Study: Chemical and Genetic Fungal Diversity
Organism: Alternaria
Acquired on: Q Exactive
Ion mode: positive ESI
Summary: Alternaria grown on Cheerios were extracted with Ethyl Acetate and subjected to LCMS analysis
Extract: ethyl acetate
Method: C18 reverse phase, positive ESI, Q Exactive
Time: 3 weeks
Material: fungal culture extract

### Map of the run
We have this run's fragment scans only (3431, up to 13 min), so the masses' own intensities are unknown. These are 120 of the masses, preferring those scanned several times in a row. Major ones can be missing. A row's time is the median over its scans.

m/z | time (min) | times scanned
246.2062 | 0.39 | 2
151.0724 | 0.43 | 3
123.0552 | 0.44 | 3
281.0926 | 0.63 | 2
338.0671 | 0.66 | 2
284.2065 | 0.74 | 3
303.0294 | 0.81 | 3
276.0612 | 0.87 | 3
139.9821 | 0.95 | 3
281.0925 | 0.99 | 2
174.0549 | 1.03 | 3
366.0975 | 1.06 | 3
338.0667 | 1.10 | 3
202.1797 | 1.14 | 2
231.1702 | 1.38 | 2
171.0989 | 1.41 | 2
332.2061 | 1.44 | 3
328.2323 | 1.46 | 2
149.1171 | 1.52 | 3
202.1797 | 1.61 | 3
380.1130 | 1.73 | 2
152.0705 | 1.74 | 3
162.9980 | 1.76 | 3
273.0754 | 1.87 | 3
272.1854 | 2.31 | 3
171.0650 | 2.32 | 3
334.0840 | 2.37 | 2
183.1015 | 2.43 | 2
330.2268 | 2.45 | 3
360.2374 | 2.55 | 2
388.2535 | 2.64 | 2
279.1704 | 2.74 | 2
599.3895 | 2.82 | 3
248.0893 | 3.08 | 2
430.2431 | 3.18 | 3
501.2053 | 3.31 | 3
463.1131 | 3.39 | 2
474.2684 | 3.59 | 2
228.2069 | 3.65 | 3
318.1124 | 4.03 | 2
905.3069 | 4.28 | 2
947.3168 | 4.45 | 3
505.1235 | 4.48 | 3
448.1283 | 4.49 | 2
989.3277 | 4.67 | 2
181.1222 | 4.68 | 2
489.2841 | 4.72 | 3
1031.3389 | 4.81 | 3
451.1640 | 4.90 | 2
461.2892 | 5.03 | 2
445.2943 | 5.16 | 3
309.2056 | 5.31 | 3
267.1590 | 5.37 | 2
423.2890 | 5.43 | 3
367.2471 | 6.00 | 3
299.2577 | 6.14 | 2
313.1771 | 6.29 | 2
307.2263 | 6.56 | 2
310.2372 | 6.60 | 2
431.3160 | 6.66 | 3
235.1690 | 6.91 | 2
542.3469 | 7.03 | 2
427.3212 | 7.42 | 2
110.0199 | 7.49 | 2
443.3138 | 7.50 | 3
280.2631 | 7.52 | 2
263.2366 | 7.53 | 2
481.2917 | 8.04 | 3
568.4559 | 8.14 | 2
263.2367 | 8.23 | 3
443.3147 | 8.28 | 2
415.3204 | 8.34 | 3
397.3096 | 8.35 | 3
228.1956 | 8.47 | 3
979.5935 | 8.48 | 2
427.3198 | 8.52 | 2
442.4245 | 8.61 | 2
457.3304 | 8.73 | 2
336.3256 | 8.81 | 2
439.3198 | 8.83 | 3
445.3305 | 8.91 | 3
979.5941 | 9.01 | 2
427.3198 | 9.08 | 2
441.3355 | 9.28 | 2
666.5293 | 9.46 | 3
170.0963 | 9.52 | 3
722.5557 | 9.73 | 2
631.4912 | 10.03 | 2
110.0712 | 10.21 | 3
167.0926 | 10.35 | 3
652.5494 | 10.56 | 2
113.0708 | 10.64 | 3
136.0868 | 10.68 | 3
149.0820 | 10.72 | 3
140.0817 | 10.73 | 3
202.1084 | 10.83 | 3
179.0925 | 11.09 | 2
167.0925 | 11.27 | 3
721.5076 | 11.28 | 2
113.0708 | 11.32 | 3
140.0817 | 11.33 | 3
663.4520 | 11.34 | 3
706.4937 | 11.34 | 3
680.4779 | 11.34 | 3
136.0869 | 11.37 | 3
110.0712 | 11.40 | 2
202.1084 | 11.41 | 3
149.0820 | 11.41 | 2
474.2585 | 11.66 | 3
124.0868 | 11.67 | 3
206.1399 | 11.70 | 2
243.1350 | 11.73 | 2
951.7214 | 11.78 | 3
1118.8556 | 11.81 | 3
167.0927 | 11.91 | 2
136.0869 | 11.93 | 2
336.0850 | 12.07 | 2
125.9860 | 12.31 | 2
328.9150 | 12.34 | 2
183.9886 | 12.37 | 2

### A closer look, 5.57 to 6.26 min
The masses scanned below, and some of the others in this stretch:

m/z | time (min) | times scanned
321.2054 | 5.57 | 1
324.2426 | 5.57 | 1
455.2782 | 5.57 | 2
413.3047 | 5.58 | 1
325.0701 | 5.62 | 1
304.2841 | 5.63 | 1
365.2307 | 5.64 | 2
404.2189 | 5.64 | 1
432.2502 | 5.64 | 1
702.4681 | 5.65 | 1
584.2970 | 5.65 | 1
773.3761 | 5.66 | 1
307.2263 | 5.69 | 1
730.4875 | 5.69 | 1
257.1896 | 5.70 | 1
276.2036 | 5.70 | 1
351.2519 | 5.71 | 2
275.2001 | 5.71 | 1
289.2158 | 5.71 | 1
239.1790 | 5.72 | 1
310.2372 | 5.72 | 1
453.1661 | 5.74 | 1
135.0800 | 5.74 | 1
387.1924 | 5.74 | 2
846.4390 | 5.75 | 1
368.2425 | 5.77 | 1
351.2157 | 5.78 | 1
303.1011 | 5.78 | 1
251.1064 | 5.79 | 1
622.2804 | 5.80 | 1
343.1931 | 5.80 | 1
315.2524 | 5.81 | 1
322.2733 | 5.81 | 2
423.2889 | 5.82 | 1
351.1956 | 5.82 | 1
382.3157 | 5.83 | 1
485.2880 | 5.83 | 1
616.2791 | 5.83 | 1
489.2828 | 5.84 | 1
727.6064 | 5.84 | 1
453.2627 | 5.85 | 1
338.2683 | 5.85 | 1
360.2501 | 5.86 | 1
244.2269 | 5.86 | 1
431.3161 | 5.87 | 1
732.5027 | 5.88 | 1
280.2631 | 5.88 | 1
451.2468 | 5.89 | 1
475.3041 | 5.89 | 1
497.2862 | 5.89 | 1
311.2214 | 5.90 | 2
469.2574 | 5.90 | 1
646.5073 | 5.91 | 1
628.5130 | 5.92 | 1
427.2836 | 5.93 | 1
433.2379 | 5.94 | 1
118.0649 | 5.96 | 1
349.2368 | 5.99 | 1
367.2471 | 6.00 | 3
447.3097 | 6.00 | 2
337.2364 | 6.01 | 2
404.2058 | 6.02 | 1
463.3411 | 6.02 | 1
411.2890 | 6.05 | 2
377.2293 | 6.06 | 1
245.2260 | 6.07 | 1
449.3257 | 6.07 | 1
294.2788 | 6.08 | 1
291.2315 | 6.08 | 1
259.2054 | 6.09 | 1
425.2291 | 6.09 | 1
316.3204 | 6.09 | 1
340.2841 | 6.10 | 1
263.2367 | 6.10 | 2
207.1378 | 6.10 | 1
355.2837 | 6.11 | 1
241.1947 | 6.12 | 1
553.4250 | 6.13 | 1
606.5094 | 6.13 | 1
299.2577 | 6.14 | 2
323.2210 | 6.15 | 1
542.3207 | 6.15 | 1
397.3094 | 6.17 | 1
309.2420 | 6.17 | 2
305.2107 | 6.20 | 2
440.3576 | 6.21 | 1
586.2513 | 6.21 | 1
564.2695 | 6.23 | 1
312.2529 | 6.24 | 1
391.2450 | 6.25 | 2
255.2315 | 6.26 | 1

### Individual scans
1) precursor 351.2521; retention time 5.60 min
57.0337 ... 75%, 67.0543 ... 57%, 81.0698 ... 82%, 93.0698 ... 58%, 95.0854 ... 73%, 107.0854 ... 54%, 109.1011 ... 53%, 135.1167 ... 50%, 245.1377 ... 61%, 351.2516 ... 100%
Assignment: The ion is C21H35O4+. Estimated probability 1.00.
Annotated peaks:
  351.2516: precursor
  135.1167: C10H15+
  109.1011: C8H13+
  107.0854: C8H11+
  95.0854: C7H11+
  93.0698: C7H9+
  81.0698: C6H9+
  67.0543: C5H7+
  57.0337: C3H5O+

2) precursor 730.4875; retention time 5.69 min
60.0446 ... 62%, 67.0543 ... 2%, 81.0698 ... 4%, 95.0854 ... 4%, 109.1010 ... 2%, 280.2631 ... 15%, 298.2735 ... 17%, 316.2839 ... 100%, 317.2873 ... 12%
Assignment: Formula candidates: C42H68NO9+, score 0.77. If right, neutral C42H67NO9, [M+H]+. Assuming C42H68NO9+: assigned ions: 316.2839 C18H38NO3+, 298.2735 C18H36NO2+, 280.2631 C18H34NO+, 95.0854 C7H11+, 60.0446 C2H6NO+. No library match.

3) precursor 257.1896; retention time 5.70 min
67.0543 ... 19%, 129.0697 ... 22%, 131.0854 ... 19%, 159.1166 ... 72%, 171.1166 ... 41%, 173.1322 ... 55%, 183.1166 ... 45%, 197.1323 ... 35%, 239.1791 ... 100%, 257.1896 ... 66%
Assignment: The ion is C18H25O+. Estimated probability 1.00.
Annotated peaks:
  257.1896: precursor
  239.1791: C18H23+ loss of H2O
  197.1323: C15H17+ loss of C3H8O
  183.1166: C14H15+ loss of C4H10O
  173.1322: C13H17+ loss of C5H8O
  171.1166: C13H15+ loss of C5H10O
  159.1166: C12H15+ loss of C6H10O
  131.0854: C10H11+ loss of C8H14O
  129.0697: C10H9+ loss of C8H16O
  67.0543: C5H7+ loss of C13H18O

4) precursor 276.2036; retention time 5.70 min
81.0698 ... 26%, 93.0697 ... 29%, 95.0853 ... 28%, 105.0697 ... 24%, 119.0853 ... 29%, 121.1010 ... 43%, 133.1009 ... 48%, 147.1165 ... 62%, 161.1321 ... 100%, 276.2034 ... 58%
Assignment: The ion is C18H27O2+. Estimated probability 0.97. Class: Fatty Acyls. What was isolated is the M+1 isotope of that ion.

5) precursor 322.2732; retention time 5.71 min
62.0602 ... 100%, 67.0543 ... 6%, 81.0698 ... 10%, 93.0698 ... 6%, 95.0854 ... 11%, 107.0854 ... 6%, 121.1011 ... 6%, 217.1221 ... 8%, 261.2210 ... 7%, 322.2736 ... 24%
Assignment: Tentatively the lipid NAE 18:3 (C20H35NO2, [M+H]+). Estimated probability 0.97.
Annotated peaks:
  322.2736: precursor
  261.2210: C18H29O+ loss of C2H7NO
  107.0854: C8H11+
  95.0854: C7H11+
  93.0698: C7H9+
  81.0698: C6H9+
  67.0543: C5H7+
  62.0602: C2H8NO+

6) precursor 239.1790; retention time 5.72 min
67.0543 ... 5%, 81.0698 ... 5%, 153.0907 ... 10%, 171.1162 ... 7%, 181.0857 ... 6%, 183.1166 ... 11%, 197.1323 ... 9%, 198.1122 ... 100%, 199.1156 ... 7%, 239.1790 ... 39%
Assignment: Ion formula probably C18H23+. This spectrum alone may not be enough to confirm it. Some main peaks are unassigned, so the spectrum may be mixed.

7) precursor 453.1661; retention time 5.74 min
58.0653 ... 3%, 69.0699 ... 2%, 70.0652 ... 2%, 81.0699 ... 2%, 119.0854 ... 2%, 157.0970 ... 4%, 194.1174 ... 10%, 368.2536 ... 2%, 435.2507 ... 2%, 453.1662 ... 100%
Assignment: Low-mass fragments fit 157.0970 C7H13N2O2+, 119.0854 C9H11+, 81.0699 C6H9+, 70.0652 C4H8N+, 69.0699 C5H9+, 58.0653 C3H8N+. Often a marker: 70.0652 (proline immonium); isomers are possible. Formula candidates: C25H21N6O3+, score 0.11. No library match.

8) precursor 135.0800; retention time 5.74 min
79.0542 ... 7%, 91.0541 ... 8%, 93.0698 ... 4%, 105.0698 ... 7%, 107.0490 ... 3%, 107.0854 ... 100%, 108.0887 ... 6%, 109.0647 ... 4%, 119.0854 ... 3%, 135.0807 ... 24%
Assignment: Ion C9H11O+, likely [M+H]+ of C9H10O; structure open. Estimated probability 0.88. Class: Benzene and substituted derivatives.
Annotated peaks:
  135.0807: precursor
  109.0647: C7H9O+ loss of C2H2
  107.0854: C8H11+ loss of CO
  105.0698: C8H9+ loss of CH2O
  93.0698: C7H9+ loss of C2H2O
  91.0541: C7H7+ loss of C2H4O
  79.0542: C6H7+ loss of C3H4O
Structure candidates for C9H10O [M+H]+, most likely first:
  3,4-Dimethylbenzaldehyde, Cc1ccc(C=O)cc1C: 15%
  2,4-Dimethylbenzaldehyde, Cc1ccc(C=O)c(C)c1: 7%
  3,5-Dimethylbenzaldehyde, Cc1cc(C)cc(C=O)c1: 4%
  something else: 74%

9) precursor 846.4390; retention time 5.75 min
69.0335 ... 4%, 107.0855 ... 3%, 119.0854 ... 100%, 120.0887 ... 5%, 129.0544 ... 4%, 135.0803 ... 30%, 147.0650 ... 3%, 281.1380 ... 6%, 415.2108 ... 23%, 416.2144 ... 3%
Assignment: [2M+NH4]+ of C24H30O6; a weak lead is Dimethyldibenzylidene sorbitol, Cc1ccc(C2OC3COC(c4ccc(C)c(C)c4)OC3C(C(O)CO)O2)cc1C or something close to it. Another ion of the same compound would help confirm this. Estimated probability 0.52.
Annotated peaks:
  415.2108: C24H31O6+
  281.1380: C15H21O5+
  135.0803: C9H11O+
  119.0854: C9H11+

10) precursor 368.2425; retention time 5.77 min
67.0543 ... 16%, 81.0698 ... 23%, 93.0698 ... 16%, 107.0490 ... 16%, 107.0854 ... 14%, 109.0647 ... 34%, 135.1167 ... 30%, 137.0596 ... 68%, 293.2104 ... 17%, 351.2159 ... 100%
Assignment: The ion is C20H34NO5+. Estimated probability 0.99.
Annotated peaks:
  351.2159: C20H31O5+ loss of NH3
  293.2104: C18H29O3+ loss of C2H5NO2
  137.0596: C8H9O2+
  135.1167: C10H15+
  109.0647: C7H9O+
  107.0854: C8H11+
  107.0490: C7H7O+
  93.0698: C7H9+
  81.0698: C6H9+
  67.0543: C5H7+

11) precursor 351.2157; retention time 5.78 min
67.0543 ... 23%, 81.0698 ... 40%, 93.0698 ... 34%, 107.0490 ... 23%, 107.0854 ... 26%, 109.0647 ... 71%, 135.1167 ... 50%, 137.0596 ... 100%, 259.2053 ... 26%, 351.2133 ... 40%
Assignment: The ion is C20H31O5+. Estimated probability 1.00.
Annotated peaks:
  351.2133: precursor
  259.2053: C18H27O+ loss of C2H4O4
  137.0596: C8H9O2+
  135.1167: C10H15+
  109.0647: C7H9O+
  107.0854: C8H11+
  107.0490: C7H7O+
  93.0698: C7H9+
  81.0698: C6H9+
  67.0543: C5H7+

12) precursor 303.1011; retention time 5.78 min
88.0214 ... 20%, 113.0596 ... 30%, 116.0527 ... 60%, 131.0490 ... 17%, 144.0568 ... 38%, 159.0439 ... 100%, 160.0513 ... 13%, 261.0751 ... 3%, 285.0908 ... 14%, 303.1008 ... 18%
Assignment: Ion C20H15O3+, likely [M+H]+ of C20H14O3; structure open. Estimated probability 0.96.
Annotated peaks:
  303.1008: precursor
  285.0908: C20H13O2+ loss of H2O
  160.0513: C10H8O2+•
  159.0439: C10H7O2+ loss of C10H8O
  144.0568: C10H8O+•
  131.0490: C9H7O+ loss of C11H8O2
Structure candidates for C20H14O3 [M+H]+, most likely first:
  1-(2-hydroxynaphthalen-1-yl)naphthalene-2,7-diol, Oc1ccc2ccc(O)c(-c3c(O)ccc4ccccc34)c2c1: 11%
  5-(5-hydroxynaphthalen-1-yl)oxynaphthalen-1-ol, Oc1cccc2c(Oc3cccc4c(O)cccc34)cccc12: 5%
  1-(2-hydroxynaphthalen-1-yl)naphthalene-2,6-diol, Oc1ccc2c(-c3c(O)ccc4ccccc34)c(O)ccc2c1 (in silico): 3%
  something else: 81%

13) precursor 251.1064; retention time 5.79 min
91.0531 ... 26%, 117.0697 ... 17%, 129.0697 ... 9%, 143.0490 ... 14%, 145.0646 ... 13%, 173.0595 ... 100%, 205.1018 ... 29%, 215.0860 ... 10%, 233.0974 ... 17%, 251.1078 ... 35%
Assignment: Ion C17H15O2+, likely [M+H]+ of C17H14O2; structure open. Estimated probability 0.95. Class: Dihydrofurans.
Annotated peaks:
  251.1078: precursor
  215.0860: C17H11+ loss of 2 H2O
  205.1018: C16H13+ loss of CH2O2
  173.0595: C11H9O2+ loss of C6H6
  145.0646: C10H9O+ loss of C7H6O
  143.0490: C10H7O+ loss of C7H8O
  129.0697: C10H9+ loss of C7H6O2
  117.0697: C9H9+ loss of C8H6O2
Structure candidates for C17H14O2 [M+H]+, most likely first:
  Ralfuranone L, O=C1OCC(c2ccccc2)=C1Cc1ccccc1: 29%
  gymnoascolide A, O=C1OCC(Cc2ccccc2)=C1c1ccccc1: 9%
  4-benzyl-2-phenyl-2H-furan-5-one, O=C1OC(c2ccccc2)C=C1Cc1ccccc1: 4%
  something else: 58%

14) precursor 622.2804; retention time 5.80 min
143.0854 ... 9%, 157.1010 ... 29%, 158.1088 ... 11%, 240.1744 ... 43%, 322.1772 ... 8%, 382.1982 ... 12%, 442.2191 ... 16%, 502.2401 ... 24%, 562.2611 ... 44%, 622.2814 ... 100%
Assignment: Low-mass fragments fit 157.1010 C12H13+, 143.0854 C11H11+. Formula: undetermined. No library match.

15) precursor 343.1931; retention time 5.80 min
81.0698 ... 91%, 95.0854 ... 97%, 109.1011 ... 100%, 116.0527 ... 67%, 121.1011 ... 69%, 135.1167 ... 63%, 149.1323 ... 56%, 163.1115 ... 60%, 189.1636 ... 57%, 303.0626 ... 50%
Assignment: Low-mass fragments fit 163.1115 C11H15O+, 149.1323 C11H17+, 135.1167 C10H15+, 109.1011 C8H13+, 95.0854 C7H11+, 81.0698 C6H9+. Formula: undetermined. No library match.

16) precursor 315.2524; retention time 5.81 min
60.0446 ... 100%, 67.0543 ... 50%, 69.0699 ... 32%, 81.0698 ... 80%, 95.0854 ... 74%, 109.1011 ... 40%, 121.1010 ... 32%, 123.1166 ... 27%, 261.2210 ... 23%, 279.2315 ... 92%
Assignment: The ion is C18H35O4+. Estimated probability 1.00.
Annotated peaks:
  279.2315: C18H31O2+ loss of 2 H2O
  261.2210: C18H29O+ loss of 3 H2O
  109.1011: C8H13+
  95.0854: C7H11+
  81.0698: C6H9+
  69.0699: C5H9+
  67.0543: C5H7+

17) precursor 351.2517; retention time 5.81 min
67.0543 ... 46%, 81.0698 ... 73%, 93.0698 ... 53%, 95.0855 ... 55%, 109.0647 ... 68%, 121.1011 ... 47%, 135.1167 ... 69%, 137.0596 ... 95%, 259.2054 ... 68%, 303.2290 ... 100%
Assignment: The ion is C21H35O4+. Estimated probability 1.00.
Annotated peaks:
  259.2054: C18H27O+ loss of C3H8O3
  137.0596: C8H9O2+
  135.1167: C10H15+
  109.0647: C7H9O+
  95.0855: C7H11+
  93.0698: C7H9+
  81.0698: C6H9+
  67.0543: C5H7+

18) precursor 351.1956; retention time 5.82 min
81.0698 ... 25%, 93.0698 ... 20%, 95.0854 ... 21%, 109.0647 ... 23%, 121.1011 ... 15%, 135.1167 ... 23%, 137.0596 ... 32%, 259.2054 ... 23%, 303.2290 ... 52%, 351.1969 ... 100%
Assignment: Ion formula probably C23H27O3+. A better scan would help confirm this. Estimated probability 0.77.
Annotated peaks:
  351.1969: precursor
  137.0596: C8H9O2+
  135.1167: C10H15+
  109.0647: C7H9O+
  95.0854: C7H11+
  93.0698: C7H9+
  81.0698: C6H9+

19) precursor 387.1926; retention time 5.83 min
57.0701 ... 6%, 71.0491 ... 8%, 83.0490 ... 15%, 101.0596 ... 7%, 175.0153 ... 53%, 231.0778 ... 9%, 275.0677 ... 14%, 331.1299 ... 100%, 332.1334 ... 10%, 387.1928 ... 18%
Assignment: Ion formula probably C21H27N2O5+.

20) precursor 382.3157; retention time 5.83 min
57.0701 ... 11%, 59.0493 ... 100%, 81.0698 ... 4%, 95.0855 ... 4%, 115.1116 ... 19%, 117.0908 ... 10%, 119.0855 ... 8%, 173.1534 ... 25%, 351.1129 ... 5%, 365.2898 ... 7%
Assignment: Ion C19H44NO6+, likely [M+NH4]+ of C19H40O6; structure open. Estimated probability 0.95. Class: Organooxygen compounds.
Annotated peaks:
  365.2898: C19H41O6+ loss of NH3
  173.1534: C10H21O2+
  119.0855: C9H11+
  117.0908: C6H13O2+
  115.1116: C7H15O+
  95.0855: C7H11+
  81.0698: C6H9+
  59.0493: C3H7O+
  57.0701: C4H9+
Structure candidates for C19H40O6 [M+NH4]+, most likely first:
  5,8,11,14-tetramethyl-4,7,10,13,16-pentaoxaicosan-2-ol, CCCCOCC(C)OCC(C)OCC(C)OCC(C)OCC(C)O: 21%
  CCCCOC(C)COC(C)COC(C)COC(C)COC(C)CO: 10%
  CC(C)COC(C)COC(C)COC(C)COC(C)COC(C)CO: 6%
  something else: 63%

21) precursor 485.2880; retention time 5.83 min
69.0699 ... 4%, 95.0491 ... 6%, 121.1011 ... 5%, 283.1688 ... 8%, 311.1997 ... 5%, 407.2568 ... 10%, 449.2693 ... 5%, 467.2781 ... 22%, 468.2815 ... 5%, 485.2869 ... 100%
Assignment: The ion is C29H41O6+. A better scan would help confirm this. Estimated probability 0.92.
Annotated peaks:
  485.2869: precursor
  467.2781: C29H39O5+ loss of H2O
  449.2693: C29H37O4+ loss of 2 H2O
  407.2568: C27H35O3+ loss of C2H6O3
  311.1997: C21H27O2+ loss of C8H14O4
  283.1688: C19H23O2+
  95.0491: C6H7O+
  69.0699: C5H9+

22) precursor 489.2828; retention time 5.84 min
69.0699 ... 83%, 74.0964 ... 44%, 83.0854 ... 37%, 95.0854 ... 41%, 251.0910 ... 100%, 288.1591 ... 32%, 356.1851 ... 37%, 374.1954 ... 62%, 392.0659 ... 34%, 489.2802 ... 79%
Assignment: Low-mass fragments fit 95.0854 C7H11+, 83.0854 C6H11+, 74.0964 C4H12N+, 69.0699 C5H9+. Formula: undetermined. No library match.

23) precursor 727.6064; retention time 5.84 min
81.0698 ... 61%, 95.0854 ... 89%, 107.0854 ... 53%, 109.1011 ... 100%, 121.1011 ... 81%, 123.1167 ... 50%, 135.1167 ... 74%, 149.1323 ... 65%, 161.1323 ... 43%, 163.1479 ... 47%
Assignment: Formula candidates: C43H83O8+, score 0.80. If right, neutral C43H82O8, [M+H]+. Assuming C43H83O8+: fragments: 163.1479 C12H19+, 161.1323 C12H17+, 149.1323 C11H17+, 135.1167 C10H15+, 109.1011 C8H13+, 107.0854 C8H11+, 95.0854 C7H11+, 81.0698 C6H9+. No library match.

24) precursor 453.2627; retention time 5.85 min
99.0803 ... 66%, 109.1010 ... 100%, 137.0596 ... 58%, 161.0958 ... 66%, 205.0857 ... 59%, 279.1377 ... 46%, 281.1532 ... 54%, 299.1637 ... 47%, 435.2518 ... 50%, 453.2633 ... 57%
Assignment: The ion is C28H37O5+. Estimated probability 0.98.
Annotated peaks:
  453.2633: precursor
  435.2518: C28H35O4+ loss of H2O
  299.1637: C19H23O3+ loss of C9H14O2
  281.1532: C19H21O2+ loss of C9H16O3
  279.1377: C19H19O2+ loss of C9H18O3
  205.0857: C12H13O3+
  161.0958: C11H13O+
  137.0596: C8H9O2+
  109.1010: C8H13+
  99.0803: C6H11O+

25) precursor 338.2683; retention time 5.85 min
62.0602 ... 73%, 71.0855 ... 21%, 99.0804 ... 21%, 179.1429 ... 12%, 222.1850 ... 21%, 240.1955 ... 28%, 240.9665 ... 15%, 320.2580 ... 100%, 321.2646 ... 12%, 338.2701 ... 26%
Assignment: Probably NAE 18:3;O, C20H35NO3, as [M+H]+. Estimated probability 0.82.
Annotated peaks:
  338.2701: precursor
  320.2580: C20H34NO2+ loss of H2O
  240.1955: C14H26NO2+ loss of C6H10O
  222.1850: C14H24NO+ loss of C6H12O2
  179.1429: C12H19O+ loss of C8H17NO2
  99.0804: C6H11O+
  71.0855: C5H11+
  62.0602: C2H8NO+

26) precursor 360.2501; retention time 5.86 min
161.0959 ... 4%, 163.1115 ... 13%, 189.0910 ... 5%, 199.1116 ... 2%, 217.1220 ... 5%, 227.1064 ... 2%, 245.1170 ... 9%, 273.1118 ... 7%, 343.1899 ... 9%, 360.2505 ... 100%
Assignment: Elutes with scan 25, and the two masses fit one molecule, C20H35NO3, as [M+H]+ there and [M+Na]+ here. So this ion is probably C20H35NNaO3+.

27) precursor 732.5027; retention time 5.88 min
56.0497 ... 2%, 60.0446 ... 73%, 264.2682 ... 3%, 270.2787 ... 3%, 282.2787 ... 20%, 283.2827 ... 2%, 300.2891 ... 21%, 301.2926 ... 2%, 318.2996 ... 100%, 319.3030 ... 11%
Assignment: Formula candidates: C42H70NO9+, score 0.56. If right, neutral C42H69NO9, [M+H]+. Assuming C42H70NO9+: peaks explained: 318.2996 C18H40NO3+, 300.2891 C18H38NO2+, 282.2787 C18H36NO+, 60.0446 C2H6NO+. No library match.

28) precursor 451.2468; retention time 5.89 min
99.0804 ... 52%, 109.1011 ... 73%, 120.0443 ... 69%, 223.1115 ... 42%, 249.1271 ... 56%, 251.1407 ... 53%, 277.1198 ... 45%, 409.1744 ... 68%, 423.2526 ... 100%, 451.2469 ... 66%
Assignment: Ion formula probably C28H35O5+. Another ion of the same compound would help confirm this. Estimated probability 0.88.
Annotated peaks:
  451.2469: precursor
  423.2526: C27H35O4+ loss of CO
  249.1271: C18H17O+
  223.1115: C16H15O+
  109.1011: C8H13+
  99.0804: C6H11O+

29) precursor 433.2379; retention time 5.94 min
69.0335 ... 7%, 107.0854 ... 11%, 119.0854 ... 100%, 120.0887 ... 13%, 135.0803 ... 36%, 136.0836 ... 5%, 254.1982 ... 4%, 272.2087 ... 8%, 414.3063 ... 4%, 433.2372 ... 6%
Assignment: Low-mass fragments fit 135.0803 C9H11O+, 119.0854 C9H11+, 107.0854 C8H11+, 69.0335 C4H5O+. Formula: undetermined. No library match.

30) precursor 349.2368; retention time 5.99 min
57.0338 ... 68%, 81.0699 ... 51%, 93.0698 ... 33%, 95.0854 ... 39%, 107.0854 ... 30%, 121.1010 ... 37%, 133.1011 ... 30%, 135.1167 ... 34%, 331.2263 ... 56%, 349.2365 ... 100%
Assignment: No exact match. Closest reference: FA 18:2;O3 ([M+H-2H2O]+ 293.2111), shifted by +56.0262 (+C3H4O). Ion formula C21H33O4+. The formula is firmer than the structure.
Annotated peaks:
  349.2365: precursor
  331.2263: C21H31O3+ loss of H2O
  135.1167: C10H15+
  133.1011: C10H13+
  107.0854: C8H11+
  95.0854: C7H11+
  93.0698: C7H9+
  81.0699: C6H9+

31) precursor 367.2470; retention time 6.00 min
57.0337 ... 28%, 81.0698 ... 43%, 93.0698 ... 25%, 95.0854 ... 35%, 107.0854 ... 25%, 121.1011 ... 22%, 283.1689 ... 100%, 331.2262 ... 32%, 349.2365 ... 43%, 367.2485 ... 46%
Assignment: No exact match. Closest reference: FA 18:2;O3 ([M+H-H2O]+ 311.2217), shifted by +56.0262 (+C3H4O). That gives C21H35O5+. The formula is firmer than the structure.
Annotated peaks:
  367.2485: precursor
  349.2365: C21H33O4+ loss of H2O
  331.2262: C21H31O3+ loss of 2 H2O
  107.0854: C8H11+
  95.0854: C7H11+
  93.0698: C7H9+
  81.0698: C6H9+

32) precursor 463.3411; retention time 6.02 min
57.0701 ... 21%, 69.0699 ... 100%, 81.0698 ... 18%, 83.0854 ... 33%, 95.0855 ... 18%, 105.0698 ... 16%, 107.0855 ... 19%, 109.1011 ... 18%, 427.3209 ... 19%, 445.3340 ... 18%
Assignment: The ion is C28H47O5+. Estimated probability 1.00. Class: Steroids and steroid derivatives.
Annotated peaks:
  427.3209: C28H43O3+ loss of 2 H2O
  109.1011: C8H13+
  107.0855: C8H11+
  105.0698: C8H9+
  95.0855: C7H11+
  83.0854: C6H11+
  81.0698: C6H9+
  69.0699: C5H9+
  57.0701: C4H9+

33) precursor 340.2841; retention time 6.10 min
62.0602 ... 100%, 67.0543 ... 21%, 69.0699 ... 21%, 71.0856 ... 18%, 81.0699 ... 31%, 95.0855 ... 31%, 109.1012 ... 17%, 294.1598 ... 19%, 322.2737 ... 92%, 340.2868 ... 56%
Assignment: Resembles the [M+H]+ spectrum of NAE 18:2 (m/z 324.2897); the precursor differs by +O. Formula C20H37NO3, [M+H]+. Reads as an extra oxygen (hydroxylated or oxidized form). The link is tentative.
Annotated peaks:
  340.2868: precursor
  322.2737: C20H36NO2+ loss of H2O
  109.1012: C8H13+
  95.0855: C7H11+
  81.0699: C6H9+
  71.0856: C5H11+
  69.0699: C5H9+
  67.0543: C5H7+
  62.0602: C2H8NO+

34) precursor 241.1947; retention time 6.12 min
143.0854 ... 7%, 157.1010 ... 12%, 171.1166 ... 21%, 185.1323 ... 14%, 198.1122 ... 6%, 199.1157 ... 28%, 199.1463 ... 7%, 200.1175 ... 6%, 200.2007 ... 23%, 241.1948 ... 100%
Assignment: The ion is C18H25+. Estimated probability 0.98.
Annotated peaks:
  241.1948: precursor
  185.1323: C14H17+ loss of C4H8
  171.1166: C13H15+ loss of C5H10
  157.1010: C12H13+ loss of C6H12
  143.0854: C11H11+ loss of C7H14
Structure candidates for C18H24 [M+H]+, most likely first:
  octadeca-1,3,5,7,9,11,13-heptaene, C=CC=CC=CC=CC=CC=CC=CCCCC: 7%
  something else: 93%

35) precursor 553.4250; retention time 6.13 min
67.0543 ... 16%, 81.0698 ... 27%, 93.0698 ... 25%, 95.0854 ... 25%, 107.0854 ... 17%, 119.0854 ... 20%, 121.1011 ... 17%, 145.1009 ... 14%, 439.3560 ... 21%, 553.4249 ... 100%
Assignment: The ion is C36H57O4+. Estimated probability 0.98.
Annotated peaks:
  553.4249: precursor
  439.3560: C30H47O2+ loss of C6H10O2
  145.1009: C11H13+
  119.0854: C9H11+
  107.0854: C8H11+
  95.0854: C7H11+
  93.0698: C7H9+
  81.0698: C6H9+
  67.0543: C5H7+

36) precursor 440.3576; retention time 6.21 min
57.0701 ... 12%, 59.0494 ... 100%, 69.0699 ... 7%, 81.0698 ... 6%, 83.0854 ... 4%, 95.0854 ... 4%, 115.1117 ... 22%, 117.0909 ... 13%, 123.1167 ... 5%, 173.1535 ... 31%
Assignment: Ion C22H50NO7+, likely [M+NH4]+ of C22H46O7; structure open. Estimated probability 0.95. Class: Organooxygen compounds.
Annotated peaks:
  173.1535: C10H21O2+
  117.0909: C6H13O2+
  115.1117: C7H15O+
  95.0854: C7H11+
  83.0854: C6H11+
  81.0698: C6H9+
  69.0699: C5H9+
  59.0494: C3H7O+
  57.0701: C4H9+
Structure candidates for C22H46O7 [M+NH4]+, most likely first:
  CCCCOCC(C)OCC(C)OCC(C)OCC(C)OCC(C)OCC(C)O: 44%
  CCCCOC(C)COC(C)COC(C)COC(C)COC(C)COC(C)CO: 14%
  CC(C)COC(C)COC(C)COC(C)COC(C)COC(C)COC(C)CO: 5%
  something else: 37%

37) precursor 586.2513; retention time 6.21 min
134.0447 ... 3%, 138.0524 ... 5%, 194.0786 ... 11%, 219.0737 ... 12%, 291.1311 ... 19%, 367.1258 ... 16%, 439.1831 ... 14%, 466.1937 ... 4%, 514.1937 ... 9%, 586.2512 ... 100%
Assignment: Ion C31H37N3NaO7+, likely [M+Na]+ of C31H37N3O7; structure open. Estimated probability 0.98. Class: Peptidomimetics.
Annotated peaks:
  586.2512: precursor
  514.1937: C27H29N3NaO6+ loss of C4H8O
  466.1937: C23H29N3NaO6+ loss of C8H8O
  439.1831: C22H28N2NaO6+ loss of C9H9NO
  367.1258: C18H20N2NaO5+
  291.1311: C13H20N2NaO4+
  219.0737: C9H12N2NaO3+
  194.0786: C8H13NNaO3+
  138.0524: C5H9NNaO2+
  134.0447: C4H8NO4+
Structure candidates for C31H37N3O7 [M+Na]+, most likely first:
  CC1NC(=O)C(C(C)C)OC(=O)C(Cc2ccccc2)NC(=O)C(Cc2ccccc2)OC(=O)C2CCCN2C1=O (in silico): 14%
  something else: 86%

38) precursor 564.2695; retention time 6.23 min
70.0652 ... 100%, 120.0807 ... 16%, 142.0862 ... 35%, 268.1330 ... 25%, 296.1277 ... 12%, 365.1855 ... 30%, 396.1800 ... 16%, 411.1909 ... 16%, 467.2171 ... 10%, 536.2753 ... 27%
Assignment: Appears at about the same time as scan 37, and the two masses fit one molecule, C31H37N3O7, as [M+Na]+ there and [M+H]+ here. So this ion is probably C31H38N3O7+.
Annotated peaks:
  536.2753: C30H38N3O6+ loss of CO
  467.2171: C26H31N2O6+ loss of C5H7NO
  411.1909: C23H27N2O5+ loss of C8H11NO2
  396.1800: C23H26NO5+ loss of C8H12N2O2
  365.1855: C22H25N2O3+ loss of C9H13NO4
  296.1277: C18H18NO3+
  268.1330: C17H18NO2+
  142.0862: C7H12NO2+
  120.0807: C8H10N+
  70.0652: C4H8N+
Structure candidates for C31H37N3O7 [M+H]+, most likely first:
  CC1NC(=O)C(C(C)C)OC(=O)C(Cc2ccccc2)NC(=O)C(Cc2ccccc2)OC(=O)C2CCCN2C1=O (in silico): 18%
  something else: 82%

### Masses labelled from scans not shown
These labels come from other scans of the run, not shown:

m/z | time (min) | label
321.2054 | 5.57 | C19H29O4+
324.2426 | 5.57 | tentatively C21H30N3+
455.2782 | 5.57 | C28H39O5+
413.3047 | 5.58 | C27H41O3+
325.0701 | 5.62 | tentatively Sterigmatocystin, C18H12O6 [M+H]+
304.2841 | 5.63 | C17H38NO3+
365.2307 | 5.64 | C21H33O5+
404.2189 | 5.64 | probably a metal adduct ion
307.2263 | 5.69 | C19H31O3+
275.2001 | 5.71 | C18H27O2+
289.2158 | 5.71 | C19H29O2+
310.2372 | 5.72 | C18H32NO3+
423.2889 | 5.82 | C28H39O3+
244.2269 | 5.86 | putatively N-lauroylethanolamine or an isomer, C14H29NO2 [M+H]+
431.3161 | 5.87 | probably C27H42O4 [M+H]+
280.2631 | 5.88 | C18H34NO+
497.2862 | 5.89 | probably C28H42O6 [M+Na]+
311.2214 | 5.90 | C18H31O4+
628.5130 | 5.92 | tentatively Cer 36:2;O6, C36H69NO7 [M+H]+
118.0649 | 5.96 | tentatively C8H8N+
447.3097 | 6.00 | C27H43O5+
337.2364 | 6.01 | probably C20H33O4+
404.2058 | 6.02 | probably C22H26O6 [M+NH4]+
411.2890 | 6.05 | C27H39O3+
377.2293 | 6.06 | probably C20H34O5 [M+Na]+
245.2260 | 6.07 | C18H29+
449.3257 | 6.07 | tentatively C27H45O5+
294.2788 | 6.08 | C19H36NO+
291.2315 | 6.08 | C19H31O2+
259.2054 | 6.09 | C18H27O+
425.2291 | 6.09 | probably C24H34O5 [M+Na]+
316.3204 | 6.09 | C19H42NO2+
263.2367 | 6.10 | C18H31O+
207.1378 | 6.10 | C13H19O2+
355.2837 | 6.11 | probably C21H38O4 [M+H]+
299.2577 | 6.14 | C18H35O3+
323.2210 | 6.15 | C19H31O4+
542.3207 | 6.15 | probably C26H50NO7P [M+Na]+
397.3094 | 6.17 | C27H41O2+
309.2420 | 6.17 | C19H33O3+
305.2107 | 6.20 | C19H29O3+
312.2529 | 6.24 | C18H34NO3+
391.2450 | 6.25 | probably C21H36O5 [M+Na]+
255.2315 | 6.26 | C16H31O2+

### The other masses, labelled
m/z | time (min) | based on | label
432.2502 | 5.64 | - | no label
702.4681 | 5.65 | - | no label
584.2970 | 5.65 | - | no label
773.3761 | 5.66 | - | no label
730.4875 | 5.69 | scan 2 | no label
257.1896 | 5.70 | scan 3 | C18H25O+
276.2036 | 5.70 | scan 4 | perhaps an isotope peak of C18H27O2+
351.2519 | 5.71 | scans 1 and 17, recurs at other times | C21H35O4+ (perhaps background, or a peak's tail)
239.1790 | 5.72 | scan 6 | tentatively C18H23+ (the spectrum may be mixed)
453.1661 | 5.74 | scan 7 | no label
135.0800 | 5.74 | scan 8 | probably C9H10O [M+H]+
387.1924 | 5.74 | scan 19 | tentatively C21H27N2O5+
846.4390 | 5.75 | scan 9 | tentatively Dimethyldibenzylidene sorbitol or an isomer, C24H30O6 [2M+NH4]+
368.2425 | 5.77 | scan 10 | C20H34NO5+
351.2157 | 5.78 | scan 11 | C20H31O5+
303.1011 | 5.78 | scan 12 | probably C20H14O3 [M+H]+
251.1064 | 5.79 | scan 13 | probably C17H14O2 [M+H]+
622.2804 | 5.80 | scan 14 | no label
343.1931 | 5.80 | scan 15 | no label
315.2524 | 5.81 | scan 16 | C18H35O4+
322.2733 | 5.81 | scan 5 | tentatively NAE 18:3, C20H35NO2 [M+H]+
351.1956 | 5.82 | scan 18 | tentatively C23H27O3+
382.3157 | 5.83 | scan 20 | probably C19H40O6 [M+NH4]+
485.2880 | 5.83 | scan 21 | probably C29H41O6+
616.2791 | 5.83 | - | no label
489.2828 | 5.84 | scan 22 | no label
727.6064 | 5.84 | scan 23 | no label
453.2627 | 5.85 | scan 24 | C28H37O5+
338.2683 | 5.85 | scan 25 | likely NAE 18:3;O, C20H35NO3 [M+H]+
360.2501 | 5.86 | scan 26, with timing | probably [M+Na]+ of the molecule that gives 338.2683 (likely NAE 18:3;O)
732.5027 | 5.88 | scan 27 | no label
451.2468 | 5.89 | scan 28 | tentatively C28H35O5+
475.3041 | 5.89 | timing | probably [M+H]+ of the molecule that gives 497.2862 (C28H42O6)
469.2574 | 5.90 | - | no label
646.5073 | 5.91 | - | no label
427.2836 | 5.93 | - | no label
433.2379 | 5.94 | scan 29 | no label
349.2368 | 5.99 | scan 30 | C21H33O4+
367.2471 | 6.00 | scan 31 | C21H35O5+
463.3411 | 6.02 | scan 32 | C28H47O5+
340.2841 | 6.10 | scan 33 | probably C20H37NO3 [M+H]+
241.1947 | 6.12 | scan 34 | C18H25+
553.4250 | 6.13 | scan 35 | C36H57O4+
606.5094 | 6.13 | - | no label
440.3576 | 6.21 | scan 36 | probably C22H46O7 [M+NH4]+
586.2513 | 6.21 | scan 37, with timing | probably [M+Na]+ of the molecule that gives 564.2695 (C31H37N3O7)
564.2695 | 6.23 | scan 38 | probably C31H37N3O7 [M+H]+

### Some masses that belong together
- At 5.85 min, 2 masses probably come from one molecule, likely NAE 18:3;O (C20H35NO3): 338.2683 [M+H]+ and 360.2501 [M+Na]+.
- At 5.89 min, 2 masses probably come from one molecule, C28H42O6: 497.2862 [M+Na]+ and 475.3041 [M+H]+.
- At 6.23 min, 2 masses probably come from one molecule, C31H37N3O7: 564.2695 [M+H]+ and 586.2513 [M+Na]+.